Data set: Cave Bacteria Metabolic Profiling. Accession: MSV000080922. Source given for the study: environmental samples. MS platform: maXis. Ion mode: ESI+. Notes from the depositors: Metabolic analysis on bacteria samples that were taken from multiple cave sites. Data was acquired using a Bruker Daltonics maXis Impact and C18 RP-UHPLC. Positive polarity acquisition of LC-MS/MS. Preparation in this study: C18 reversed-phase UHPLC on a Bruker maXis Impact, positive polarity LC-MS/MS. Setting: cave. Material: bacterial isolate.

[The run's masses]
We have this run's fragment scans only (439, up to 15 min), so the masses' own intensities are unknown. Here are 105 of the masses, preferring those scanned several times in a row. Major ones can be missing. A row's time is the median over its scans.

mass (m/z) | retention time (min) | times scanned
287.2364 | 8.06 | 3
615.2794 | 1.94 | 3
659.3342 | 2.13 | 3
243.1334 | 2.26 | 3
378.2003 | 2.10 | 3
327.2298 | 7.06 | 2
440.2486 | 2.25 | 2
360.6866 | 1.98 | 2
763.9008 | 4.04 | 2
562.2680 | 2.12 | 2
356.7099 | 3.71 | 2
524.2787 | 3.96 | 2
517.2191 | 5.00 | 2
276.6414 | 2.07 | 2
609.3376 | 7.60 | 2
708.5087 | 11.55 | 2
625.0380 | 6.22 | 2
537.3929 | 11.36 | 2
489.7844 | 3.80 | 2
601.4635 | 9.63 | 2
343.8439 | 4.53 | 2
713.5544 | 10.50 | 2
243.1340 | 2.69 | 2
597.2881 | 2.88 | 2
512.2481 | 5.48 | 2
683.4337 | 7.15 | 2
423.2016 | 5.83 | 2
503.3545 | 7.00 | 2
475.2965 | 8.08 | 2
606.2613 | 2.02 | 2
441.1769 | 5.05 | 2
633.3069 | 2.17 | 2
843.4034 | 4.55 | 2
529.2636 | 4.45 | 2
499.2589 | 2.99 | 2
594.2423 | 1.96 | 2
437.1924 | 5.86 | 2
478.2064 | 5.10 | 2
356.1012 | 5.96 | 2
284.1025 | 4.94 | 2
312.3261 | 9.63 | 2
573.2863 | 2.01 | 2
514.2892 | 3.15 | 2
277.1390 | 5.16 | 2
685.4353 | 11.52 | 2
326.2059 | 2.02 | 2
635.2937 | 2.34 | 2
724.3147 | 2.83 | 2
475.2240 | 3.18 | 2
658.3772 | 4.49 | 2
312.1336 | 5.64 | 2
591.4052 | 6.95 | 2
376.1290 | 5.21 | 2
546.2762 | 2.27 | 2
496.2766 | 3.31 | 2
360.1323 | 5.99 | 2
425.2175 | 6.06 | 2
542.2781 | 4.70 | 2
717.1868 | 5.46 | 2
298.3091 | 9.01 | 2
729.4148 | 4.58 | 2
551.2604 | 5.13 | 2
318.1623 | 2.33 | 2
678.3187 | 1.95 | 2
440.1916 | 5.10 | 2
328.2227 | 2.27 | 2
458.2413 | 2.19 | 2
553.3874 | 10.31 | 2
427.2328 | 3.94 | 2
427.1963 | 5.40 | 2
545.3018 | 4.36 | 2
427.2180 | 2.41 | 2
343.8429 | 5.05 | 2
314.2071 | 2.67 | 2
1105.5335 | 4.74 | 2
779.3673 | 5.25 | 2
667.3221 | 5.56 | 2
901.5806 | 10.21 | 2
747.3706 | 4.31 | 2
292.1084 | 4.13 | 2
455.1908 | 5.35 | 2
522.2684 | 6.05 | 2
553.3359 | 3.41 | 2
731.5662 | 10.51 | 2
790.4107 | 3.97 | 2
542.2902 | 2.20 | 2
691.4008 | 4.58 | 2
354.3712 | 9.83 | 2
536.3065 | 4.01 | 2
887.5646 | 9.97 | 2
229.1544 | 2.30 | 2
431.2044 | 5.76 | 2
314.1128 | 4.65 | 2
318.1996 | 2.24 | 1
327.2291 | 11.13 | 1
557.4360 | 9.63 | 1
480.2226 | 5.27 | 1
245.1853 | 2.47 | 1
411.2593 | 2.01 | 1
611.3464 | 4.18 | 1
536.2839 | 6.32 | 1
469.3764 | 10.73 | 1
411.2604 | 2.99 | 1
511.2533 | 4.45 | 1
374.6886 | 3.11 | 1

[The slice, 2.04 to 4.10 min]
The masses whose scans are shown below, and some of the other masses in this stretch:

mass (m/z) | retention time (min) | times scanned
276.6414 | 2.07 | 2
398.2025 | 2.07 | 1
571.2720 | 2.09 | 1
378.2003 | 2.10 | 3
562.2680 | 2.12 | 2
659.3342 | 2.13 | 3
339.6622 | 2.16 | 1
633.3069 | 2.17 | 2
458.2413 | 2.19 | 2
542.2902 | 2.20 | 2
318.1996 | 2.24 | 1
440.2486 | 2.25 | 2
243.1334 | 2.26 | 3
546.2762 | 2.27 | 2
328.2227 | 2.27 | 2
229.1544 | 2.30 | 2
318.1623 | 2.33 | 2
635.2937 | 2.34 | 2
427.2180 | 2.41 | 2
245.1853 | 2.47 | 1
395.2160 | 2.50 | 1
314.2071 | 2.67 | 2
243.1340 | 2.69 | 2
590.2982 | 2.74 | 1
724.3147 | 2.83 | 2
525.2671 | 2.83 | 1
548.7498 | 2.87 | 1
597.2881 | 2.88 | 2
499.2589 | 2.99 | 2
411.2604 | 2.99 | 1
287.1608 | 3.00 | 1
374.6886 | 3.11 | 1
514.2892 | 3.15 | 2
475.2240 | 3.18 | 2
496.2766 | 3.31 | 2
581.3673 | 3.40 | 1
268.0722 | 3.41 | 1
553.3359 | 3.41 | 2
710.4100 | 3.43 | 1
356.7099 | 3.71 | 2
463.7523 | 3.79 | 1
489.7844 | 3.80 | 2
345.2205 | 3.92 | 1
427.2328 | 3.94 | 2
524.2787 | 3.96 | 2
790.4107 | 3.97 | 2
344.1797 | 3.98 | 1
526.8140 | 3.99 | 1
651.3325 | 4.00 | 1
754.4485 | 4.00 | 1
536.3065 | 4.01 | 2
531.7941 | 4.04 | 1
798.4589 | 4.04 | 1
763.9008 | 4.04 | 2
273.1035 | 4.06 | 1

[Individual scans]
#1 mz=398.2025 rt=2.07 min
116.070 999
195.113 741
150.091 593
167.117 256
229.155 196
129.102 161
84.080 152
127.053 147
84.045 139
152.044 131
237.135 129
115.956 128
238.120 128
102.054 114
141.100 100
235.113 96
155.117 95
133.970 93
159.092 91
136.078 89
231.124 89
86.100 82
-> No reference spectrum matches. Formula: undetermined. By mass alone: 116.070 C5H10NO2+, 102.054 C4H8NO2+, 84.080 C5H10N+, 84.045 C4H6NO+.

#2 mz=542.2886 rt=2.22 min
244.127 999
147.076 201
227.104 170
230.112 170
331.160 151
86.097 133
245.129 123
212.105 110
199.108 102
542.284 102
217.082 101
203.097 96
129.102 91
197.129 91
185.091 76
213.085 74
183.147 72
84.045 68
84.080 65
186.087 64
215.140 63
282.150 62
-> Likely formula C23H39N7O8 ([M+H]+, ion C23H40N7O8+). Class: Polypeptides. This scan alone may not settle the call.
Peak formulas, by exact mass:
  84.045 C4H6NO+
  84.080 C5H10N+
  86.097 C5H12N+
  129.102 C6H13N2O+
  147.076 C5H11N2O3+
  185.091 C8H13N2O3+
  186.087 C7H12N3O3+
  197.129 C10H17N2O2+
  199.108 C9H15N2O3+
  215.140 C10H19N2O3+

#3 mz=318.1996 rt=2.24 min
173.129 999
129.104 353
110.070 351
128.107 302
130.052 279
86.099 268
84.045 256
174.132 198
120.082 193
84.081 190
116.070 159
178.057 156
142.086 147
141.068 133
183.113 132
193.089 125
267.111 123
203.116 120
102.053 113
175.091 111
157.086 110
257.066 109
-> Likely formula C14H27N3O5 ([M+H]+, ion C14H28N3O5+). This scan alone may not settle the call.
Peak formulas, by exact mass:
  84.045 C4H6NO+
  84.081 C5H10N+
  102.053 C4H8NO2+
  110.070 C5H8N3+
  116.070 C5H10NO2+
  120.082 C8H10N+
  128.107 C7H14NO+ loss of C7H14N2O4
  129.104 C6H13N2O+ loss of C8H15NO4
  130.052 C5H8NO3+ loss of C9H20N2O2
  141.068 C6H9N2O2+ loss of C8H19NO3
  142.086 C7H12NO2+ loss of C7H16N2O3
  157.086 C8H13O3+ loss of C6H15N3O2
  173.129 C8H17N2O2+ loss of C6H11NO3
  183.113 C9H15N2O2+ loss of C5H13NO3

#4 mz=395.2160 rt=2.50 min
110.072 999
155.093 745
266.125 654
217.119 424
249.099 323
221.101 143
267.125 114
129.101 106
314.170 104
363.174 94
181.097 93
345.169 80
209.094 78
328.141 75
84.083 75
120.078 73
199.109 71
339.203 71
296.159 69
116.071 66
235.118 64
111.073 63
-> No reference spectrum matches. Formula: undetermined. By mass alone: 116.071 C5H10NO2+.

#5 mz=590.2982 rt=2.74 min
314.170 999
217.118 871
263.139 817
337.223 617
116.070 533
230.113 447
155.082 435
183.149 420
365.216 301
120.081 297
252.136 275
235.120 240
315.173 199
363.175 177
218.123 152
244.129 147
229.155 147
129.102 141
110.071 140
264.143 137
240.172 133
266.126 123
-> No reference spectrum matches. Formula: undetermined. By mass alone: 116.070 C5H10NO2+.

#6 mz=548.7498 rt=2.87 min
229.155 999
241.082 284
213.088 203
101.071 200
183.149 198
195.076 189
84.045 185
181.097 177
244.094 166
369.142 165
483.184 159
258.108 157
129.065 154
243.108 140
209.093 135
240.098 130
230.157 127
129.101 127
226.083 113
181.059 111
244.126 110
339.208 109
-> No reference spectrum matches. Formula: undetermined. By mass alone: 101.071 C4H9N2O+, 84.045 C4H6NO+.

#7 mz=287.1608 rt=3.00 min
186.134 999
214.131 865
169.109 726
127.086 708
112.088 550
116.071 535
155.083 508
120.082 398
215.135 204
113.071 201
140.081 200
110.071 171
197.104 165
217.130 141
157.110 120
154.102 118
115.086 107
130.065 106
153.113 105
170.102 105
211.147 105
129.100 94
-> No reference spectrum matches. Tentative formulas, best first: C13H23N2O5+, score 0.24. By mass alone: 116.071 C5H10NO2+, 115.086 C5H11N2O+.

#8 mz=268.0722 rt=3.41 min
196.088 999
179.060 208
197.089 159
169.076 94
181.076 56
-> Tentative composition C14H10N3O3+.
Peak formulas, by exact mass:
  169.076 C11H9N2+ loss of C3HNO3
  179.060 C12H7N2+ loss of C2H3NO3
  181.076 C12H9N2+ loss of C2HNO3
  196.088 C12H10N3+ loss of C2O3

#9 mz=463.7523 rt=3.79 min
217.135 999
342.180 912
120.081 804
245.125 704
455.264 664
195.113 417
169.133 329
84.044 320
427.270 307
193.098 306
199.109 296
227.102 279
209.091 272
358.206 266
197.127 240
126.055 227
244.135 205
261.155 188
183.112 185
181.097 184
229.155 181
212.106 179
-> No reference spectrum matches. Formula: undetermined.

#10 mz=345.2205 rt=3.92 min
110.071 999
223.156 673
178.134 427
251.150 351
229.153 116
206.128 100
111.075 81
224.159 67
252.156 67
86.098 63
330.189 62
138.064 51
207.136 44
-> Reads as magnesium adduct ion (MgC13H34N2O5Na+).

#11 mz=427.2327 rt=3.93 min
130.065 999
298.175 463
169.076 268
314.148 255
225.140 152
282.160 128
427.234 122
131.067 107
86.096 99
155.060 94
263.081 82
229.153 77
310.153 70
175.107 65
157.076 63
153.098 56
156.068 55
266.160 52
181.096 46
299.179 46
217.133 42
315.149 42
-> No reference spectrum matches. Tentative formulas, best first: C23H31N4O4+, score 0.09. By mass alone: 86.096 C5H12N+.

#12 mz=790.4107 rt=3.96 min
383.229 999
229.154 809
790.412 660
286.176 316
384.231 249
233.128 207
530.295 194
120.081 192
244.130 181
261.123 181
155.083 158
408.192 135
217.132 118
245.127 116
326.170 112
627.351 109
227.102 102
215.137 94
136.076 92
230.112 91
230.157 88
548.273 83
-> [M+H]+ of C41H55N7O9; a weak lead is CCC(C)C(NC(=O)C1CCCN1C(=O)CNC(=O)C1CCCN1C(=O)C(Cc1ccccc1)NC(=O)C1CCCN1C(=O)C(N)Cc1ccc(O)cc1)C(=O)O or something close to it.
Peak formulas, by exact mass:
  120.081 C8H10N+
  136.076 C8H10NO+
  155.083 C7H11N2O2+
  229.154 C11H21N2O3+
  233.128 C13H17N2O2+
  261.123 C14H17N2O3+
  790.412 C41H56N7O9+ precursor

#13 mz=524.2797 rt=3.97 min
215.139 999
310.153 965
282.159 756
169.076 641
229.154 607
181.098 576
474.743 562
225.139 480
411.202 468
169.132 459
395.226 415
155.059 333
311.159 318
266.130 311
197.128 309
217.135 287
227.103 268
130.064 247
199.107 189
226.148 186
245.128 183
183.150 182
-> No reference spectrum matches. Formula: undetermined.

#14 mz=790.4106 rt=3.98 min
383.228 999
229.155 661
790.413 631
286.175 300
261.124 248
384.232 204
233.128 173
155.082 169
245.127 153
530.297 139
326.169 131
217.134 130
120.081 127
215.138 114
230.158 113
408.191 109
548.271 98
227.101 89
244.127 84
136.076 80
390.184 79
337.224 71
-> Likely CCC(C)C(NC(=O)C1CCCN1C(=O)CNC(=O)C1CCCN1C(=O)C(Cc1ccccc1)NC(=O)C1CCCN1C(=O)C(N)Cc1ccc(O)cc1)C(=O)O or a close isomer (C41H55N7O9, [M+H]+).
Peak formulas, by exact mass:
  120.081 C8H10N+
  136.076 C8H10NO+
  155.082 C7H11N2O2+
  215.138 C10H19N2O3+
  217.134 C13H17N2O+
  229.155 C11H21N2O3+
  233.128 C13H17N2O2+
  261.124 C14H17N2O3+
  790.413 C41H56N7O9+ precursor

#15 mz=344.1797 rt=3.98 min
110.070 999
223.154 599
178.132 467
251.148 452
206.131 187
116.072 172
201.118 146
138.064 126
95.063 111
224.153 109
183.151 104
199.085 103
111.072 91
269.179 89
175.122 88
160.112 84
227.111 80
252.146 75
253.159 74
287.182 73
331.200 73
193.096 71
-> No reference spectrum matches. Formula: undetermined. By mass alone: 116.072 C5H10NO2+.

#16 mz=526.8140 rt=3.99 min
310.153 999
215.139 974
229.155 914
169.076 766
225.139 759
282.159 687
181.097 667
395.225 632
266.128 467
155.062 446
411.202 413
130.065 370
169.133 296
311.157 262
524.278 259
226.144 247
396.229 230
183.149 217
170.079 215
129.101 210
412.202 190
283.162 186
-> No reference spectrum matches. Formula: undetermined.

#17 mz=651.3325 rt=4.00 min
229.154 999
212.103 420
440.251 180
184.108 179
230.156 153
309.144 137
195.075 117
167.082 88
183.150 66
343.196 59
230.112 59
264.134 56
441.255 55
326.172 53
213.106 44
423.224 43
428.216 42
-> Likely formula C30H46N6O10 ([M+H]+, ion C30H47N6O10+). This scan alone may not settle the call.
Peak formulas, by exact mass:
  167.082 C8H11N2O2+
  183.150 C10H19N2O+
  184.108 C8H14N3O2+
  212.103 C9H14N3O3+
  229.154 C11H21N2O3+
  264.134 C13H18N3O3+

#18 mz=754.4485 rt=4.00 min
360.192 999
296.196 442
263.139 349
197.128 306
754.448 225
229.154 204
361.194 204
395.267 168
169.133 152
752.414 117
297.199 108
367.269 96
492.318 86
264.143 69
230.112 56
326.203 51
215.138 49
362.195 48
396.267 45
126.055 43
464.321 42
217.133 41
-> Likely formula C39H59N7O8 ([M+H]+, ion C39H60N7O8+). Class: Polypeptides.
Structure candidates for C39H59N7O8 [M+H]+, most likely first:
  12% CC(C)C(N)C(=O)N1CCCC1C(=O)NC(C(=O)NC(C(=O)N1CCCC1C(=O)N1CCCC1C(=O)NC(Cc1ccccc1)C(=O)O)C(C)C)C(C)C (in silico)
  88% none of these
Peak formulas, by exact mass:
  126.055 C6H8NO2+
  169.133 C9H17N2O+
  197.128 C10H17N2O2+
  215.138 C10H19N2O3+
  217.133 C13H17N2O+
  229.154 C11H21N2O3+
  263.139 C14H19N2O3+
  326.203 C11H28N5O6+
  754.448 C39H60N7O8+ precursor

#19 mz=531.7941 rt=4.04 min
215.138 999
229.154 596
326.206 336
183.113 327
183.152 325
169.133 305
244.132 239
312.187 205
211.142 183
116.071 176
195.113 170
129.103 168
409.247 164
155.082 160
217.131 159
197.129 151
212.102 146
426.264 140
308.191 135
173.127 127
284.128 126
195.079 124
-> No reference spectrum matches. Formula: undetermined. By mass alone: 116.071 C5H10NO2+.

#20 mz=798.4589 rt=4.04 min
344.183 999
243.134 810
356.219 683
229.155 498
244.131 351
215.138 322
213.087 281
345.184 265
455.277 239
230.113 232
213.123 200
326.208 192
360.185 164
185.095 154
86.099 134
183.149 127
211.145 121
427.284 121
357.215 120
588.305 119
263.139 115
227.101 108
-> Likely formula C37H63N7O12 ([M+H]+, ion C37H64N7O12+).
Peak formulas, by exact mass:
  183.149 C10H19N2O+
  185.095 C13H13O+
  211.145 C11H19N2O2+
  213.123 C10H17N2O3+
  229.155 C11H21N2O3+
  263.139 C14H19N2O3+

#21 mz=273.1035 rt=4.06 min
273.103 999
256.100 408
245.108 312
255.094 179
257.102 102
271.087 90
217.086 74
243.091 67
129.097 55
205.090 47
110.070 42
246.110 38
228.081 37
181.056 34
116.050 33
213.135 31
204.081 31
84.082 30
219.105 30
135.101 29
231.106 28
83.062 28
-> Likely formula C18H12N2O ([M+H]+, ion C18H13N2O+).
Structure candidates for C18H12N2O [M+H]+, most likely first:
  34% 5,7-dihydroindolo[2,3-b]carbazol-6-ol, Oc1c2[nH]c3ccccc3c2cc2c1[nH]c1ccccc12
  8% 3-(quinolin-4-ylmethylidene)-1H-indol-2-one, O=C1Nc2ccccc2C1=Cc1ccnc2ccccc12
  58% none of these
Peak formulas, by exact mass:
  116.050 C8H6N+ loss of C10H7NO
  204.081 C15H10N+ loss of C3H3NO
  228.081 C17H10N+ loss of CH3NO
  243.091 C17H11N2+ loss of CH2O
  245.108 C17H13N2+ loss of CO
  255.094 C18H11N2+ loss of H2O
  273.103 C18H13N2O+ precursor

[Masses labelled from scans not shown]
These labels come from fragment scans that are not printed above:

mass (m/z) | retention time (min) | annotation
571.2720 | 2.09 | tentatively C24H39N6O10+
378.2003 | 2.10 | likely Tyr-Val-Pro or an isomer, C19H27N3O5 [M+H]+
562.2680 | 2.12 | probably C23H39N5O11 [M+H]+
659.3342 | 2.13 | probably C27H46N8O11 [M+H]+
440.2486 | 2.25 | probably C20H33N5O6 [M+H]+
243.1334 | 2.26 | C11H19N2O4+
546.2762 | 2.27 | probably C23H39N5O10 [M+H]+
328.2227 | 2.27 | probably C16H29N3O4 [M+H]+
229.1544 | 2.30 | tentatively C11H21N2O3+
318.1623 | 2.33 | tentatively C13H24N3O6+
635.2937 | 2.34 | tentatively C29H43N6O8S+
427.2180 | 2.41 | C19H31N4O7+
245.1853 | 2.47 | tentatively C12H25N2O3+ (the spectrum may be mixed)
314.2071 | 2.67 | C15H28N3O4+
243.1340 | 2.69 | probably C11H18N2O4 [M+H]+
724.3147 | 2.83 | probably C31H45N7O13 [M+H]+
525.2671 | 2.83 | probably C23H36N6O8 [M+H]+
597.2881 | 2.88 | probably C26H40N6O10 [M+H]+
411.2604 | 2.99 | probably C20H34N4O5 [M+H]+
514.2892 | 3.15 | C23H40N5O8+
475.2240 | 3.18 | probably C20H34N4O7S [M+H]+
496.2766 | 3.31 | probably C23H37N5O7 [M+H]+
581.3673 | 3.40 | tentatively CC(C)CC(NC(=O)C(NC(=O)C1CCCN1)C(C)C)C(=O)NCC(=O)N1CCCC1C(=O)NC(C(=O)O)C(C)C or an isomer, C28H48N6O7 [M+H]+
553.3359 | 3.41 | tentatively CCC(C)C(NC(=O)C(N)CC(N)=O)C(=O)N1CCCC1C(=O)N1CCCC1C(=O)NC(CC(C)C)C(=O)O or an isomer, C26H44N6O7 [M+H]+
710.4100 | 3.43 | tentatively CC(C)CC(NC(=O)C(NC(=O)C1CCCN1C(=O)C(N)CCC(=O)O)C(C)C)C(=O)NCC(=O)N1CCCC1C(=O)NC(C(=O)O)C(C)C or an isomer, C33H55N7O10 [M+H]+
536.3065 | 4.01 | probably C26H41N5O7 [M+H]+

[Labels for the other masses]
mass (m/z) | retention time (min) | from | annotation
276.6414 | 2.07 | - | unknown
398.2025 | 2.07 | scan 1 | unknown
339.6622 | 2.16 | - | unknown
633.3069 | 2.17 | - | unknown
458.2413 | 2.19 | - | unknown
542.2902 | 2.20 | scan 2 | probably C23H39N7O8 [M+H]+
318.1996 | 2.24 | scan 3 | probably C14H27N3O5 [M+H]+
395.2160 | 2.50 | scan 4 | unknown
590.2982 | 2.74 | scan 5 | unknown
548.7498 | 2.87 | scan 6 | unknown
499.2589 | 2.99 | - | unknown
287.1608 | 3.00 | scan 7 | unknown
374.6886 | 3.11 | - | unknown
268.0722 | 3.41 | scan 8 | tentatively C14H10N3O3+
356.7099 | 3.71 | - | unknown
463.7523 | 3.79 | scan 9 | unknown
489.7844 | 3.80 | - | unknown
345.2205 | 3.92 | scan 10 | probably a magnesium adduct ion
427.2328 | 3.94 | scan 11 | unknown
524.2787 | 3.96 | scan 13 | unknown
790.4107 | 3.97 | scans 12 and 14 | likely CCC(C)C(NC(=O)C1CCCN1C(=O)CNC(=O)C1CCCN1C(=O)C(Cc1ccccc1)NC(=O)C1CCCN1C(=O)C(N)Cc1ccc(O)cc1)C(=O)O or an isomer, C41H55N7O9 [M+H]+
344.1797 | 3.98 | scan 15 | unknown
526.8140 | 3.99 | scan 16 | unknown
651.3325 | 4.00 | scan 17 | probably C30H46N6O10 [M+H]+
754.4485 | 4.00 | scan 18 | probably C39H59N7O8 [M+H]+
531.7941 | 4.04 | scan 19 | unknown
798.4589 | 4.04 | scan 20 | probably C37H63N7O12 [M+H]+
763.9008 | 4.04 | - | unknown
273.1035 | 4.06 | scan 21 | probably C18H12N2O [M+H]+